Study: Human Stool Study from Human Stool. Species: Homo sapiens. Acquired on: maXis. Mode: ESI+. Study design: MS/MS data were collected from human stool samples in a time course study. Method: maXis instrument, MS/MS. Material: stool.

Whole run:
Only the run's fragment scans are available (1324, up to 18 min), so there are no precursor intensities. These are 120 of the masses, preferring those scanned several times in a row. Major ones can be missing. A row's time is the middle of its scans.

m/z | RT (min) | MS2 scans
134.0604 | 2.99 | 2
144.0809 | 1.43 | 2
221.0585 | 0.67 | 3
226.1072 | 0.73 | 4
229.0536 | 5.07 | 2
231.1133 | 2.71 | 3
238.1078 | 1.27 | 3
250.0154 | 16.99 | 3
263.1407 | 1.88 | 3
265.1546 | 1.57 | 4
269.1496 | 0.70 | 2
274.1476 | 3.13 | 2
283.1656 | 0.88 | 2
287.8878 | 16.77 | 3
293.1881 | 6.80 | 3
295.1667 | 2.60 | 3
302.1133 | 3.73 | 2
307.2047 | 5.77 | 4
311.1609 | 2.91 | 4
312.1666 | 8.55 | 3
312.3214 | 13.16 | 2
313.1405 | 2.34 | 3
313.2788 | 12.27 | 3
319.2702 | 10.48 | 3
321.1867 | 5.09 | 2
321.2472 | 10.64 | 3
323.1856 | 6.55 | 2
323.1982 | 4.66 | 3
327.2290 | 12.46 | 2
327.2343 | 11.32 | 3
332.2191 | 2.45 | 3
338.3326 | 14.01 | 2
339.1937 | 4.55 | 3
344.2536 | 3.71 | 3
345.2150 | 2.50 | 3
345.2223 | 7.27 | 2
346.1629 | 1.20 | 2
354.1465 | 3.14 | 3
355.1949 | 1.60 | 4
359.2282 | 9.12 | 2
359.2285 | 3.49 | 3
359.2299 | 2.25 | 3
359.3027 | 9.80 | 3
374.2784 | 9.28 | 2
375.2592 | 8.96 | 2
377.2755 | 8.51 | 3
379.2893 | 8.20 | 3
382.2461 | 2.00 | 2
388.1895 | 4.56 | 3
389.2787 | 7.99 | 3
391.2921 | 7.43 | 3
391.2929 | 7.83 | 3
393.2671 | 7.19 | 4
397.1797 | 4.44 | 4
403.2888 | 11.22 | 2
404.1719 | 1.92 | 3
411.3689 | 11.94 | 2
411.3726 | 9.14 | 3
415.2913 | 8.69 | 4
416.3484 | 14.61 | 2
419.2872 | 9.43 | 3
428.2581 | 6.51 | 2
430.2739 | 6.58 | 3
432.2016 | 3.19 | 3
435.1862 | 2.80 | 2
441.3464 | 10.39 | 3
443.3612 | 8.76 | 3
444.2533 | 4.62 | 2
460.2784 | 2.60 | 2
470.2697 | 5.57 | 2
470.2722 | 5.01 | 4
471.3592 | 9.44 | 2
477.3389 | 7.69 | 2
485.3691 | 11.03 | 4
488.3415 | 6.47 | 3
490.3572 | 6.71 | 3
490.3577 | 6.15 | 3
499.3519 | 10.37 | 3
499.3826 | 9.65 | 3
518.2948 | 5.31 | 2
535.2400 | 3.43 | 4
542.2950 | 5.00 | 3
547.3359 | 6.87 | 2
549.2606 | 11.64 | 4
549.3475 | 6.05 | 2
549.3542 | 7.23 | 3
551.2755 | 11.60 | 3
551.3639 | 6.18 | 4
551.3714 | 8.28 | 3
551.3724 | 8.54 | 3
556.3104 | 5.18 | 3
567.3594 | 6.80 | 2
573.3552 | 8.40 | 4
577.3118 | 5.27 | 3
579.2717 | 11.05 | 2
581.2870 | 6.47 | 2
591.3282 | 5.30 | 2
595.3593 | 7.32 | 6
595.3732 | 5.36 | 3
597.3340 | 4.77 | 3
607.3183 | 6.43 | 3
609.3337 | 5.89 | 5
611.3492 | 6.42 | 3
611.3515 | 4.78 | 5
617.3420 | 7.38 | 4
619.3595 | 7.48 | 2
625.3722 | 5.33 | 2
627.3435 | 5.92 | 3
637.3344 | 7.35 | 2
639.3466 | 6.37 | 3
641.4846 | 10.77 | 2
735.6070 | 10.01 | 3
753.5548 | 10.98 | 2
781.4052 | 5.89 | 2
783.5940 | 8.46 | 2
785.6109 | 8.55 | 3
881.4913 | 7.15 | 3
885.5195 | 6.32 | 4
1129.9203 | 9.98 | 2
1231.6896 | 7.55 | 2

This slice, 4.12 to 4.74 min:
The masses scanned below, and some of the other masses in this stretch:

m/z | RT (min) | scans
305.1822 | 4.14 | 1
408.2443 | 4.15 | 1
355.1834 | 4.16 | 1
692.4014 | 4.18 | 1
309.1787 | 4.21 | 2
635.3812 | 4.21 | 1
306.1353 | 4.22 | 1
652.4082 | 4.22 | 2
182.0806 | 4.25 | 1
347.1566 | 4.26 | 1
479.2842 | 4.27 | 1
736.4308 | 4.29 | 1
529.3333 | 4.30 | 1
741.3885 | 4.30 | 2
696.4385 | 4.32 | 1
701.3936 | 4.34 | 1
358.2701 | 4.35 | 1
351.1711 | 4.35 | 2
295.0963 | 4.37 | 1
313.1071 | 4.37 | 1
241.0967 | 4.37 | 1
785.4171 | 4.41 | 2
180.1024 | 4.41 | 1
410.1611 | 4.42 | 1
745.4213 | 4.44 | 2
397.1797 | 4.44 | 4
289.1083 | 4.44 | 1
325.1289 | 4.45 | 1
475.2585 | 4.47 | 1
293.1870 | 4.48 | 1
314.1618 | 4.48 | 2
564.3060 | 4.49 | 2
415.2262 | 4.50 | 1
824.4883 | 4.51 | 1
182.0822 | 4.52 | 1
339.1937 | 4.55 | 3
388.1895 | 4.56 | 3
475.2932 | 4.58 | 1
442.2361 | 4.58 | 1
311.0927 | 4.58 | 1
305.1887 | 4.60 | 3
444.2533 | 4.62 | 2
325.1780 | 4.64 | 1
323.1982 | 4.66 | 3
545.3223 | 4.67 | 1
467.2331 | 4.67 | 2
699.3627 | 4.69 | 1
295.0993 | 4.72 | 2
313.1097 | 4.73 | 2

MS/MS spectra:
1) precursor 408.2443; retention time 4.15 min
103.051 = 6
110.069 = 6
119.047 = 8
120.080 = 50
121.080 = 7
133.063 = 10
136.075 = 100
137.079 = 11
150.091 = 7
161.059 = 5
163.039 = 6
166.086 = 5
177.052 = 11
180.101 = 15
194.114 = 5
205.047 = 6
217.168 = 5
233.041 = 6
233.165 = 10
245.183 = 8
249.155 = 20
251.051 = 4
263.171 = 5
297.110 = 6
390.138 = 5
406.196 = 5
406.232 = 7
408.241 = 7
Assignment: C21H34N3O5+; most likely C21H33N3O5 as [M+H]+. No structure assigned. This scan alone may not settle the call.
Possible structures for C21H33N3O5 [M+H]+ (probability):
- Tyr-Leu-Leu, CC(C)CC(NC(=O)C(CC(C)C)NC(=O)C(N)Cc1ccc(O)cc1)C(=O)O (18%)
- Neurotensin 11-13, CCC(C)C(NC(=O)C(N)Cc1ccc(O)cc1)C(=O)NC(CC(C)C)C(=O)O (7%)
- Tyr-Ile-Ile, CCC(C)C(NC(=O)C(NC(=O)C(N)Cc1ccc(O)cc1)C(C)CC)C(=O)O (4%)
- CC(C)CC(NC(=O)C(NC(=O)C(N)Cc1ccc(O)cc1)C(C)(C)C)C(=O)O (3%)
- Leu-Tyr-Ile, CCC(C)C(NC(=O)C(Cc1ccc(O)cc1)NC(=O)C(N)CC(C)C)C(=O)O (3%)
- not listed (65%)

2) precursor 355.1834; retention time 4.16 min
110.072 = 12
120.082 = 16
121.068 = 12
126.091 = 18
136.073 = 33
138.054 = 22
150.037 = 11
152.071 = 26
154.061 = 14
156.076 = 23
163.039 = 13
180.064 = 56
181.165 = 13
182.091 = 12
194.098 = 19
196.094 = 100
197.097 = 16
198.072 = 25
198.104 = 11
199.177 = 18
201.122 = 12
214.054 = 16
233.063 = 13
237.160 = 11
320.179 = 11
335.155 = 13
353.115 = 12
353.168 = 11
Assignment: Candidate ion formulas, none certain: C15H28N2NaO6+ 0.17.

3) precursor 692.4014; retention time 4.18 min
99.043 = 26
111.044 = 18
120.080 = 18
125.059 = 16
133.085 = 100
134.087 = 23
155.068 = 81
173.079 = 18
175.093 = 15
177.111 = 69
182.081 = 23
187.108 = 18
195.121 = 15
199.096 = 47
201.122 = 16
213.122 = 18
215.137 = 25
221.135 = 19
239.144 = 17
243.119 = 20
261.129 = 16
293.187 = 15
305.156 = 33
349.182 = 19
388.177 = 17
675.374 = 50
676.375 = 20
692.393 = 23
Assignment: Losses from the precursor: NH3 to 675.374. Best ion formula, uncertain: C30H62NO16+. This ion alone may not settle the call.

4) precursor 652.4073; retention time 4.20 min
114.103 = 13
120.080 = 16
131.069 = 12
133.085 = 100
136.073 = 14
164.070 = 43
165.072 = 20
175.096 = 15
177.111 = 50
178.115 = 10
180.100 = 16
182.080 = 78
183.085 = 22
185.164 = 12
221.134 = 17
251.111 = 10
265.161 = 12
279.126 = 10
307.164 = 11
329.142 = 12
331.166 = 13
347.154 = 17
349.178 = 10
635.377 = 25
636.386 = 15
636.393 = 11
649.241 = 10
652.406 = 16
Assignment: Losses from the precursor: NH3 to 635.377. Best ion formula, uncertain: C28H62NO15+.

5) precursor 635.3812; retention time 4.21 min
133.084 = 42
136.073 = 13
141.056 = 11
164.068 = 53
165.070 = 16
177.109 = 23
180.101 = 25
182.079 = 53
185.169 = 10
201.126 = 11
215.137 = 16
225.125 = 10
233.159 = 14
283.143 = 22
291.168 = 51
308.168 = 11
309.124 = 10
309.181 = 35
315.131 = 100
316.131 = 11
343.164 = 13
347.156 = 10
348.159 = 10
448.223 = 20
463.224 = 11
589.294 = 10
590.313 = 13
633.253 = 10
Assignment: Tentatively HO-PEG14-OH, OCCOCCOCCOCCOCCOCCOCCOCCOCCOCCOCCOCCOCCOCCO (C28H58O15, [M+H]+).
Possible structures for C28H58O15 [M+H]+ (probability):
- HO-PEG14-OH, OCCOCCOCCOCCOCCOCCOCCOCCOCCOCCOCCOCCOCCOCCO (60%)
- not listed (40%)

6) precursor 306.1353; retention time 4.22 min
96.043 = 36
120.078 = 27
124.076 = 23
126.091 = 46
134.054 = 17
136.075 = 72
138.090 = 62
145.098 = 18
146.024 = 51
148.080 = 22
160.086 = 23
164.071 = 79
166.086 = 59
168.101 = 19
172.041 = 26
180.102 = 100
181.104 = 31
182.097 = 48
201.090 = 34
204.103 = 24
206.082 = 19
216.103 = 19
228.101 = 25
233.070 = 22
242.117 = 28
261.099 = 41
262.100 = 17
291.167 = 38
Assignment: Losses from the precursor: CH2O2 + H2O to 242.117. Best ion formula, uncertain: C16H20NO5+.

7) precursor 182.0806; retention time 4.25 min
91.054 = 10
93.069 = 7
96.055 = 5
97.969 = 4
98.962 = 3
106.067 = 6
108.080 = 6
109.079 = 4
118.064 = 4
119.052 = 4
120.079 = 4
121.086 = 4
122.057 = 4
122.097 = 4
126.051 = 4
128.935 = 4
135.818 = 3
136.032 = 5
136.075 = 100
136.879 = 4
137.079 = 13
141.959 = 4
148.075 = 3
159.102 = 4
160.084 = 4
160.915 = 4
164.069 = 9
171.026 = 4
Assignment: Composition C9H12NO3+; not identified further. May be an in-source fragment.

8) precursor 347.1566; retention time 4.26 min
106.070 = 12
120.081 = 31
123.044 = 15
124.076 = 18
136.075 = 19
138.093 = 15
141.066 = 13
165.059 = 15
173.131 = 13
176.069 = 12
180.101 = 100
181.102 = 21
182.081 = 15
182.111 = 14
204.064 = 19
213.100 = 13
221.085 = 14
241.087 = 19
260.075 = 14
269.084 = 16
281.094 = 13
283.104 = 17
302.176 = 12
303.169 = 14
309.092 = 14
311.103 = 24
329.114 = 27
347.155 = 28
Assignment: Losses from the precursor: CO2 to 303.169. Fragments with one fitting formula: 138.093 C8H12NO+.

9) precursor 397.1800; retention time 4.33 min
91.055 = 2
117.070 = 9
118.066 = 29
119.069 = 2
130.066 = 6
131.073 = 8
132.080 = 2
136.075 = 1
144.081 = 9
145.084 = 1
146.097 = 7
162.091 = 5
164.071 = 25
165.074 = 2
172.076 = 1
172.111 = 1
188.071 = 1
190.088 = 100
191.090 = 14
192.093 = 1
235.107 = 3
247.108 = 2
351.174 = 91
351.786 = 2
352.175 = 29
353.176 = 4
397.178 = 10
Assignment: Benazeprilat, O=C(O)CN1C(=O)C(NC(CCc2ccccc2)C(=O)O)CCc2ccccc21 or a close isomer (C22H24N2O5, [M+H]+).

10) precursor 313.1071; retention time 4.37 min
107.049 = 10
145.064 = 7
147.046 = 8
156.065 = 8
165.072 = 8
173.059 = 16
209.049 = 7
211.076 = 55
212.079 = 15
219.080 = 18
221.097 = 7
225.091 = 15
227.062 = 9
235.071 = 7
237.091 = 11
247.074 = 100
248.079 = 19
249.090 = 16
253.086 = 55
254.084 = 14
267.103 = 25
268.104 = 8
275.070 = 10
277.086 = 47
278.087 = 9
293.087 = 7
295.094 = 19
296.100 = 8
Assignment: Losses from the precursor: 2 H2O to 277.086, CH2O2 to 267.103, C2H4O2 to 253.086, CH2O2 + H2O to 249.090. C18H17O5+; most likely C18H16O5 as [M+H]+. No structure assigned.

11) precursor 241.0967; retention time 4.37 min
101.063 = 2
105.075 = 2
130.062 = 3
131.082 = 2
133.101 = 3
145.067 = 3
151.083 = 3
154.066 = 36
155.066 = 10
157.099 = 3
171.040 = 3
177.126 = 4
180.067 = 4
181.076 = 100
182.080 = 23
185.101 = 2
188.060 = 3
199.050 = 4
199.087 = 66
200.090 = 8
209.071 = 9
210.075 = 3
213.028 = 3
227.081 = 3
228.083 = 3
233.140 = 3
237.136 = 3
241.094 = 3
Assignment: Losses from the precursor: C2H2O to 199.087, C2H4O2 to 181.076. C14H13N2O2+; most likely C14H12N2O2 as [M+H]+. No structure assigned. This scan alone may not settle the call.

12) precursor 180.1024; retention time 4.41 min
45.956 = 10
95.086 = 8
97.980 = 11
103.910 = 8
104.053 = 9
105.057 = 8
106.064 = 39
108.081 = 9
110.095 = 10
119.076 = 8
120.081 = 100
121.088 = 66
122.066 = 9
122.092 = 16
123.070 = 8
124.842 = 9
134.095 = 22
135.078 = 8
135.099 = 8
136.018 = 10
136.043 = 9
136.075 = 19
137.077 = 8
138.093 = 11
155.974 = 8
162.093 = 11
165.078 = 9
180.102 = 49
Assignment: Composition C10H14NO2+; not identified further.

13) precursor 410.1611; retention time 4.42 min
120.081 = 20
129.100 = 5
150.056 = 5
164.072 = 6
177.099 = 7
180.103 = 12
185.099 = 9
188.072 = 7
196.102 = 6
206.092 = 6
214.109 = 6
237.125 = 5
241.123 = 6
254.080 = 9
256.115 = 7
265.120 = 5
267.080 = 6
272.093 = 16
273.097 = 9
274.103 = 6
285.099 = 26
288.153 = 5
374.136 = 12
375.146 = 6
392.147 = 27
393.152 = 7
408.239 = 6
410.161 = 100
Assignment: Best ion formula, uncertain: C23H24NO6+. This scan alone may not settle the call.

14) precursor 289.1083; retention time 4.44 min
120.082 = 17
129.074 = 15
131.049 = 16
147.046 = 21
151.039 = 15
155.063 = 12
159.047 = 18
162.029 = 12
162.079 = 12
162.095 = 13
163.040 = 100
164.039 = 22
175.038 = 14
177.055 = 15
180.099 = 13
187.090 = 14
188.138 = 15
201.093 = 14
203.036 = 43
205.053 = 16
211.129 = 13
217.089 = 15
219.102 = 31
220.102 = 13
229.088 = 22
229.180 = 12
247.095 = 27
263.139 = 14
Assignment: Losses from the precursor: C2H4O2 to 229.088.

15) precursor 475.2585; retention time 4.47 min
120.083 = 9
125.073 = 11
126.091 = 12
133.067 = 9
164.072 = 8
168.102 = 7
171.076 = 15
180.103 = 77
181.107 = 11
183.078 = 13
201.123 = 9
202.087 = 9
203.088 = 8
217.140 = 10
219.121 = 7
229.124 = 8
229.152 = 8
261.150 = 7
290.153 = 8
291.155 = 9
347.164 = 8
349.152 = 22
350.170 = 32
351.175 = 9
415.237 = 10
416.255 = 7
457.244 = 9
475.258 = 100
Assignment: Losses from the precursor: C2H4O2 to 415.237.

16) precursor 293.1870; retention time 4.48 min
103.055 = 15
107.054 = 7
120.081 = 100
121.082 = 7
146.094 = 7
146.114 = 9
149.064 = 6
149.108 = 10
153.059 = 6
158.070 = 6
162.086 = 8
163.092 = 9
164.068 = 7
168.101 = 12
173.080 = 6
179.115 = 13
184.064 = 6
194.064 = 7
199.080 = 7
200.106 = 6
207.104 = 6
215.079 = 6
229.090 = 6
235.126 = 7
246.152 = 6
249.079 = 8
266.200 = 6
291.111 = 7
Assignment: C16H25N2O3+; most likely C16H24N2O3 as [M+H]+. No structure assigned. Class: Carboxylic acids and derivatives.

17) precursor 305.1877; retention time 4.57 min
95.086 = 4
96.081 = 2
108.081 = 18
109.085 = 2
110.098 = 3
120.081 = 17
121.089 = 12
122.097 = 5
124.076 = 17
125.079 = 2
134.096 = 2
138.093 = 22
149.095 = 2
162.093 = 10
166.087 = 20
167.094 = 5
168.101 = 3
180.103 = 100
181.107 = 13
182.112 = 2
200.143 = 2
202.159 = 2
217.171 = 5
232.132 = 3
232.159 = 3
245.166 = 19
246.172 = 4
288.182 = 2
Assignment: Composition C17H25N2O3+; not identified further.

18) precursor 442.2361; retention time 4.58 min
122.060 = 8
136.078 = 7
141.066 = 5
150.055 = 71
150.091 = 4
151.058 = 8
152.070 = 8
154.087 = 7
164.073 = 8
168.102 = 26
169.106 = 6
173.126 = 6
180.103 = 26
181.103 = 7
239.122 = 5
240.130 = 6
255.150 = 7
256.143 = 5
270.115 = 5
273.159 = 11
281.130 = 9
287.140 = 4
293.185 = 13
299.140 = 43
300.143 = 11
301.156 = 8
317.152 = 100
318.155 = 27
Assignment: Composition C24H32N3O5+; not identified further.

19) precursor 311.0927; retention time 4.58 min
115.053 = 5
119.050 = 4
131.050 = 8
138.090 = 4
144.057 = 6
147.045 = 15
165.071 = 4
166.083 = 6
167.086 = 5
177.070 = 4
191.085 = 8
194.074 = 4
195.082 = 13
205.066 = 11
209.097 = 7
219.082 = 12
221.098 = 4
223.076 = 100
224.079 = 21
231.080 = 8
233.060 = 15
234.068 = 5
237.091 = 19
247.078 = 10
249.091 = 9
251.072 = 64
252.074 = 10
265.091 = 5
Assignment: Losses from the precursor: C2H4O2 to 251.072, C2H2O3 to 237.091. Composition C18H15O5+; not identified further. This scan alone may not settle the call.

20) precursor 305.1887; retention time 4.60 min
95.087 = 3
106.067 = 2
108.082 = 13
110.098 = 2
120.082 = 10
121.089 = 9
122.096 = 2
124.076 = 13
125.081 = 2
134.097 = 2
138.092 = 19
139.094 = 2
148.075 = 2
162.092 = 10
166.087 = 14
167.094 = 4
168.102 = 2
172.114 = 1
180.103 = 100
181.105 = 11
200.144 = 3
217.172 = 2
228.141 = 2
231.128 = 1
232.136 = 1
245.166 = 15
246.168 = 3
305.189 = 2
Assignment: Composition C17H25N2O3+; not identified further.

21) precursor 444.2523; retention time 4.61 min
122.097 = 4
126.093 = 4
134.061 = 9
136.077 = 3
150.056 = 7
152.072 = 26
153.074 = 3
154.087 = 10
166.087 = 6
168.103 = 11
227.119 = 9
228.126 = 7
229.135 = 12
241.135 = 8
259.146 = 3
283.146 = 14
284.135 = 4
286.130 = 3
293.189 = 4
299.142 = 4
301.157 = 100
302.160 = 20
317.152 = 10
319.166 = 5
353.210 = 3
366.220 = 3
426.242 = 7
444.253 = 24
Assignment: C24H34N3O5+; most likely C24H33N3O5 as [M+H]+. No structure assigned.

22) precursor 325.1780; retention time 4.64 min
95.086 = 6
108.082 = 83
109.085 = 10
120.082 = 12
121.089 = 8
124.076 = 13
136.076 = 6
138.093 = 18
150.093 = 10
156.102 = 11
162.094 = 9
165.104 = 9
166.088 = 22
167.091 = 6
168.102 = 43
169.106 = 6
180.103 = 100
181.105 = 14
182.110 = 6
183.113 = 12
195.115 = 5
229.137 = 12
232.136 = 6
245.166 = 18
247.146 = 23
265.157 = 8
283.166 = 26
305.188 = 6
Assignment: Losses from the precursor: C2H2O to 283.166. Best ion formula, uncertain: C16H25N2O5+.

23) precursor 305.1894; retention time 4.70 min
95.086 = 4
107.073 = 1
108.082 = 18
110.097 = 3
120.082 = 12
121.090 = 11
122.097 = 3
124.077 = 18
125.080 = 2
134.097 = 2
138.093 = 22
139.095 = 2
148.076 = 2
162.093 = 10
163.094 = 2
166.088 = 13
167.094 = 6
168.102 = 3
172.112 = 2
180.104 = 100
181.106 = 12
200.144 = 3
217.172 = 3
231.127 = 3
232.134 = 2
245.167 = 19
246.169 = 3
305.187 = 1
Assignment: Composition C17H25N2O3+; not identified further.

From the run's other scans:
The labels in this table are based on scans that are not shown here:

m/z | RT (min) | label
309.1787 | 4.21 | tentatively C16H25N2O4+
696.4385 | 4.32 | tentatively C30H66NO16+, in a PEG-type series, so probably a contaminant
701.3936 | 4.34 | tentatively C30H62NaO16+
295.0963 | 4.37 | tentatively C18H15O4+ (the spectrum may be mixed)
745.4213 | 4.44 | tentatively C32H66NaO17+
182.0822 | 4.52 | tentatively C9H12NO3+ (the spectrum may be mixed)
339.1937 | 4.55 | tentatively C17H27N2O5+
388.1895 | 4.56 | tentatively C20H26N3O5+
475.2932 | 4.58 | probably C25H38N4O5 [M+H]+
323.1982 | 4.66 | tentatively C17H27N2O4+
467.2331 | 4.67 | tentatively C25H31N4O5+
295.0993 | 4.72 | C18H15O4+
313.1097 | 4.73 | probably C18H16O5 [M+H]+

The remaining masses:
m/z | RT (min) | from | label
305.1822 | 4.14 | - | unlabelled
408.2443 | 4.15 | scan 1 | probably C21H33N3O5 [M+H]+
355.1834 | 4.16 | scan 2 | unlabelled
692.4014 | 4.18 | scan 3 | tentatively C30H62NO16+
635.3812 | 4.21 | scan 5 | tentatively HO-PEG14-OH, C28H58O15 [M+H]+, usually a lab contaminant
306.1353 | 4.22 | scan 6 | tentatively C16H20NO5+
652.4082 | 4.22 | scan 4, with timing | probably [M+NH4]+ of the molecule that gives 635.3812 (tentatively HO-PEG14-OH), usually a lab contaminant
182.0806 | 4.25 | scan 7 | C9H12NO3+
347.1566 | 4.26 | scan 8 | unlabelled
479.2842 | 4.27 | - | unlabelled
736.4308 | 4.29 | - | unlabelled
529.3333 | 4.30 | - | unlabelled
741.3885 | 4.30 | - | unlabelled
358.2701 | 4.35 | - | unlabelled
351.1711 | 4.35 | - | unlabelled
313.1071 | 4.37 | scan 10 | probably C18H16O5 [M+H]+
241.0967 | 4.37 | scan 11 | probably C14H12N2O2 [M+H]+
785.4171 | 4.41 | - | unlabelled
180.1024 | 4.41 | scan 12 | C10H14NO2+
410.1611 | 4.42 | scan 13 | tentatively C23H24NO6+
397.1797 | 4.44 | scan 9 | Benazeprilat or an isomer, C22H24N2O5 [M+H]+
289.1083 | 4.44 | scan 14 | unlabelled
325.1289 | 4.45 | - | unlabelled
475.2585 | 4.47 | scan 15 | unlabelled
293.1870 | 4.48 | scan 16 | probably C16H24N2O3 [M+H]+
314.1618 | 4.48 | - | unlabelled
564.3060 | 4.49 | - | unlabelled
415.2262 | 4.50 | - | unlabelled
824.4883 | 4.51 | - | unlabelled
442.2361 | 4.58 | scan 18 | C24H32N3O5+
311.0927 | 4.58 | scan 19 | probably C18H15O5+
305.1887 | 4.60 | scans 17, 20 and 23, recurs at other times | C17H25N2O3+ (perhaps background, or a peak's tail)
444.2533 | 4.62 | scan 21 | probably C24H33N3O5 [M+H]+
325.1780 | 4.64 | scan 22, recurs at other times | tentatively C16H25N2O5+ (perhaps background, or a peak's tail)
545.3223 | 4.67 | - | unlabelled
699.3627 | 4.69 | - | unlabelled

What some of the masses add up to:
- At 4.21 min, 2 masses probably come from one molecule, tentatively HO-PEG14-OH (C28H58O15), usually a lab contaminant: 635.3812 [M+H]+ and 652.4082 [M+NH4]+.